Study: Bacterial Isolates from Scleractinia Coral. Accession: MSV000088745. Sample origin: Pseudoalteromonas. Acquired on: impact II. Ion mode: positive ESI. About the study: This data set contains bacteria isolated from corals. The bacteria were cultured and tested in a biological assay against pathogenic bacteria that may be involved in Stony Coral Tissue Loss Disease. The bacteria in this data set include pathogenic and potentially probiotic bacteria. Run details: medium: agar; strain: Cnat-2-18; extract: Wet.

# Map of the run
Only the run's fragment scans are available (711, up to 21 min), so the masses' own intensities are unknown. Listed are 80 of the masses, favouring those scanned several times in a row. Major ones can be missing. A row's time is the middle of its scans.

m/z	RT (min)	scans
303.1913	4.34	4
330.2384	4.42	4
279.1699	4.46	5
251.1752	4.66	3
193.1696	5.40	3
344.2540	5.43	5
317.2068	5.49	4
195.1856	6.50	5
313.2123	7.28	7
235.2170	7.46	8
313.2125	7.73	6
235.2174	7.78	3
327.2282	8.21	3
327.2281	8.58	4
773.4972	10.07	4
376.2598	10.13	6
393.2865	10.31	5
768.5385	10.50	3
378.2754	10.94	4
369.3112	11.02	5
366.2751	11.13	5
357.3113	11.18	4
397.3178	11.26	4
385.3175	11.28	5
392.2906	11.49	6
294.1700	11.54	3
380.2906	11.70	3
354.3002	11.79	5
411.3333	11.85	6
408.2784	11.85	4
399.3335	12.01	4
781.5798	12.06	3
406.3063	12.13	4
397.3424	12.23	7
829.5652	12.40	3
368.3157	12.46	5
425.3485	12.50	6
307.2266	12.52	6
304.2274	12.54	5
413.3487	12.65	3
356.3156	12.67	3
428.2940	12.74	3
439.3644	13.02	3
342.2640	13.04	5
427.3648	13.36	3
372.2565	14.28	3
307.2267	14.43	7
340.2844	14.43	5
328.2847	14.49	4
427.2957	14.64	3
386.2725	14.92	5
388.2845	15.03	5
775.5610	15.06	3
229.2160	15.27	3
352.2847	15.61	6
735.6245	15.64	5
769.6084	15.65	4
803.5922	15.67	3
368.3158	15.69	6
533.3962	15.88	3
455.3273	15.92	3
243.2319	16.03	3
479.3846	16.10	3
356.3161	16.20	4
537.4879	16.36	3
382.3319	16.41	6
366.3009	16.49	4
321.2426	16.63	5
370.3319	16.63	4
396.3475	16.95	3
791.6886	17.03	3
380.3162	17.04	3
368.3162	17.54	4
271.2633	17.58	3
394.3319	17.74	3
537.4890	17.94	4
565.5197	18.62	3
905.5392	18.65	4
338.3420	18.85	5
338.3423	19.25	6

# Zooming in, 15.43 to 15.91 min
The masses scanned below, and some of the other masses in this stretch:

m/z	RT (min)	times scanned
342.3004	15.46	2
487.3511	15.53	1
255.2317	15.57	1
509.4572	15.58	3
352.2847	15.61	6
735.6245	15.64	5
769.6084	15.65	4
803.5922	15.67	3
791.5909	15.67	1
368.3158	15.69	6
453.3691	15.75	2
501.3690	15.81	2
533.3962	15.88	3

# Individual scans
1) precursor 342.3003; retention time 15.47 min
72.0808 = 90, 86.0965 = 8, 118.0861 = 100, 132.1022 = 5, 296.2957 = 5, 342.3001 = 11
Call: [M+H]+ of C20H39NO3; a weak lead is 2-(pentadecanoylamino)pentanoic acid, CCCCCCCCCCCCCCC(=O)NC(CCC)C(=O)O or something close to it. Class: Carboxylic acids and derivatives.
Annotated peaks: 72.0808 C4H10N+; 86.0965 C5H12N+; 118.0861 C5H12NO2+; 132.1022 C6H14NO2+; 296.2957 C19H38NO+ loss of CH2O2; 342.3001 C20H40NO3+ (precursor)
Possible structures for C20H39NO3 [M+H]+ (probability): 2-(pentadecanoylamino)pentanoic acid, CCCCCCCCCCCCCCC(=O)NC(CCC)C(=O)O, p=0.35; other, p=0.65

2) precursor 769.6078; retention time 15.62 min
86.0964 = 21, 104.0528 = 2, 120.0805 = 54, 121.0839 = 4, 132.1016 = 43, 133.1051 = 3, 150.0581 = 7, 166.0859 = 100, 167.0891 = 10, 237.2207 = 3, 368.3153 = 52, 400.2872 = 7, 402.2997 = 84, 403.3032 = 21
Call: Small ions: 132.1016 C6H14NO2+, 120.0805 C8H10N+, 86.0964 C5H12N+. Formula: undetermined. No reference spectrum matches.

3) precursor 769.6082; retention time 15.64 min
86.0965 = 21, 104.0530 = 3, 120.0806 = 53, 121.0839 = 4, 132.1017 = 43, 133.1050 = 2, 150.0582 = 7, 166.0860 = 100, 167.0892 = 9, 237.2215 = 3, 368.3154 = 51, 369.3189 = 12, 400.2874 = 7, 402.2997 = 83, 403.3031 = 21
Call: Small ions: 132.1017 C6H14NO2+, 120.0806 C8H10N+, 86.0965 C5H12N+. Formula: undetermined. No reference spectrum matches.

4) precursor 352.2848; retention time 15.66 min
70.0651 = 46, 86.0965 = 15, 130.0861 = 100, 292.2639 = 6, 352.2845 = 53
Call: The ion is C21H38NO3+.
Annotated peaks: 70.0651 C4H8N+; 86.0965 C5H12N+; 130.0861 C6H12NO2+; 292.2639 C19H34NO+ loss of C2H4O2; 352.2845 C21H38NO3+ (precursor)

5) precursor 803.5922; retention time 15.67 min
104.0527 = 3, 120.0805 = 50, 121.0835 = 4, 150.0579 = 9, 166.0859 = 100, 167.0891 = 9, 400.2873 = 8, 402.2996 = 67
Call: The ion is C50H79N2O6+. Class: Carboxylic acids and derivatives.
Annotated peaks: 120.0805 C8H10N+; 166.0859 C9H12NO2+; 402.2996 C25H40NO3+

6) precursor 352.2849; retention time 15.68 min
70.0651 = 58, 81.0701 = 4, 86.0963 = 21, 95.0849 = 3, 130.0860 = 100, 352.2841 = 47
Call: The ion is C21H38NO3+.
Annotated peaks: 70.0651 C4H8N+; 86.0963 C5H12N+; 130.0860 C6H12NO2+; 352.2841 C21H38NO3+ (precursor)

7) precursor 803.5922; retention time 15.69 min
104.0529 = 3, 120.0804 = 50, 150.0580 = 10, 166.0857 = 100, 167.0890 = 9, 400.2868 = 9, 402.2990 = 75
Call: The ion is C50H79N2O6+. Class: Carboxylic acids and derivatives.
Annotated peaks: 120.0804 C8H10N+; 166.0857 C9H12NO2+; 402.2990 C25H40NO3+

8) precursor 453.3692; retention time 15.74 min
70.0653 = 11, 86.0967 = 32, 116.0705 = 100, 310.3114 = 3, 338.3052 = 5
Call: C26H49N2O4+; most likely C26H48N2O4 as [M+H]+. No structure assigned. Class: Carboxylic acids and derivatives.
Annotated peaks: 70.0653 C4H8N+; 86.0967 C5H12N+; 116.0705 C5H10NO2+; 338.3052 C21H40NO2+ loss of C5H9NO2

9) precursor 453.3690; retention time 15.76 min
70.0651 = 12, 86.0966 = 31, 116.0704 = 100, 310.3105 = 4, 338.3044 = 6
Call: C26H49N2O4+; most likely C26H48N2O4 as [M+H]+. No structure assigned. Class: Carboxylic acids and derivatives.
Annotated peaks: 70.0651 C4H8N+; 86.0966 C5H12N+; 116.0704 C5H10NO2+; 310.3105 C20H40NO+ loss of C6H9NO3; 338.3044 C21H40NO2+ loss of C5H9NO2

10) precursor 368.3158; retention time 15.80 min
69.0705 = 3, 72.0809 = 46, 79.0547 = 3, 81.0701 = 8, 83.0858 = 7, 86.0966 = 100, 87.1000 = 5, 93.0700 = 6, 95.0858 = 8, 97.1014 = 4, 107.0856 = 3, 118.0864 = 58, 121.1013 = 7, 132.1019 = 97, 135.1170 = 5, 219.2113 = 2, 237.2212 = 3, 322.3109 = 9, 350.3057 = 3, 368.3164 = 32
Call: The ion is C22H42NO3+. Class: Carboxylic acids and derivatives.
Annotated peaks: 72.0809 C4H10N+; 81.0701 C6H9+; 83.0858 C6H11+; 86.0966 C5H12N+; 93.0700 C7H9+; 95.0858 C7H11+; 118.0864 C5H12NO2+; 121.1013 C9H13+; 132.1019 C6H14NO2+; 135.1170 C10H15+; 322.3109 C21H40NO+ loss of CH2O2; 368.3164 C22H42NO3+ (precursor)

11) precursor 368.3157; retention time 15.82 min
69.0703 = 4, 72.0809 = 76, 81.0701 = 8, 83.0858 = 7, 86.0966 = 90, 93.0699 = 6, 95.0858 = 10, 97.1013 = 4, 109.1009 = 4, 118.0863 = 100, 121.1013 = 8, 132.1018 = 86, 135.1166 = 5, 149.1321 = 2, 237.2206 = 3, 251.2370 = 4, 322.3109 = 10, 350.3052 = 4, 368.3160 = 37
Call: The ion is C22H42NO3+.
Annotated peaks: 72.0809 C4H10N+; 81.0701 C6H9+; 83.0858 C6H11+; 86.0966 C5H12N+; 93.0699 C7H9+; 95.0858 C7H11+; 97.1013 C7H13+; 118.0863 C5H12NO2+; 121.1013 C9H13+; 132.1018 C6H14NO2+; 135.1166 C10H15+; 322.3109 C21H40NO+ loss of CH2O2; 350.3052 C22H40NO2+ loss of H2O; 368.3160 C22H42NO3+ (precursor)

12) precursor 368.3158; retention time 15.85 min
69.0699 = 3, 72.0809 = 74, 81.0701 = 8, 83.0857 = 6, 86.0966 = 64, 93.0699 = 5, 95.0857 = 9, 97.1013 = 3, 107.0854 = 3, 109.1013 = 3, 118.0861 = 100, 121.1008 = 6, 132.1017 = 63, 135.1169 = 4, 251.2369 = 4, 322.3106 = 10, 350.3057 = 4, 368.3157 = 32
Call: The ion is C22H42NO3+. Class: Carboxylic acids and derivatives.
Annotated peaks: 72.0809 C4H10N+; 81.0701 C6H9+; 83.0857 C6H11+; 86.0966 C5H12N+; 93.0699 C7H9+; 95.0857 C7H11+; 118.0861 C5H12NO2+; 121.1008 C9H13+; 132.1017 C6H14NO2+; 135.1169 C10H15+; 322.3106 C21H40NO+ loss of CH2O2; 368.3157 C22H42NO3+ (precursor)

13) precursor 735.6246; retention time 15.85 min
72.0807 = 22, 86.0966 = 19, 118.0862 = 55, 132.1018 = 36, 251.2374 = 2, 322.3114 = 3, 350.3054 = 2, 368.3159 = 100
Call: The ion is C44H83N2O6+. Class: Carboxylic acids and derivatives.
Annotated peaks: 72.0807 C4H10N+; 86.0966 C5H12N+; 118.0862 C5H12NO2+; 132.1018 C6H14NO2+; 368.3159 C22H42NO3+

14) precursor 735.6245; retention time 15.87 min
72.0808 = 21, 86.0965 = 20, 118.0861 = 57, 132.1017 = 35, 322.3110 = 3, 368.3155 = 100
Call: The ion is C44H83N2O6+.
Annotated peaks: 72.0808 C4H10N+; 86.0965 C5H12N+; 118.0861 C5H12NO2+; 132.1017 C6H14NO2+; 368.3155 C22H42NO3+

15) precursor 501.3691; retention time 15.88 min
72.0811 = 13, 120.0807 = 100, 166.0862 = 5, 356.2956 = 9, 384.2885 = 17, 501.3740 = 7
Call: C30H49N2O4+; most likely C30H48N2O4 as [M+H]+. No structure assigned. Class: Carboxylic acids and derivatives. A better scan would help confirm this.
Annotated peaks: 72.0811 C4H10N+; 120.0807 C8H10N+; 166.0862 C9H12NO2+; 356.2956 C24H38NO+ loss of C6H11NO3; 384.2885 C25H38NO2+ loss of C5H11NO2; 501.3740 C30H49N2O4+ (precursor)

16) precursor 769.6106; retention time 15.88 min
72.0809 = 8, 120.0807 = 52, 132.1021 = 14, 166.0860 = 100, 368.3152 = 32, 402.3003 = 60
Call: Small ions: 132.1021 C6H14NO2+, 120.0807 C8H10N+, 72.0809 C4H10N+. Formula: undetermined. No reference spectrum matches.

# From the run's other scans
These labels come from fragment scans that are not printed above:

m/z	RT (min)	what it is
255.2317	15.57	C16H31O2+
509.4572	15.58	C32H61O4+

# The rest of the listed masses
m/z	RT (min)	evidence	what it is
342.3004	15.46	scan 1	tentatively 2-(pentadecanoylamino)pentanoic acid or an isomer, C20H39NO3 [M+H]+
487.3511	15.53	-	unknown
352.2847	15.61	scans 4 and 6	C21H38NO3+
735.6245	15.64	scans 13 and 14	C44H83N2O6+
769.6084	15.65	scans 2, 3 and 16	unknown
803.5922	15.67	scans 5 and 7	C50H79N2O6+
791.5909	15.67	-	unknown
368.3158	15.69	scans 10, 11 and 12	C22H42NO3+
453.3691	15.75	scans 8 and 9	probably C26H48N2O4 [M+H]+
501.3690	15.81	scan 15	probably C30H48N2O4 [M+H]+
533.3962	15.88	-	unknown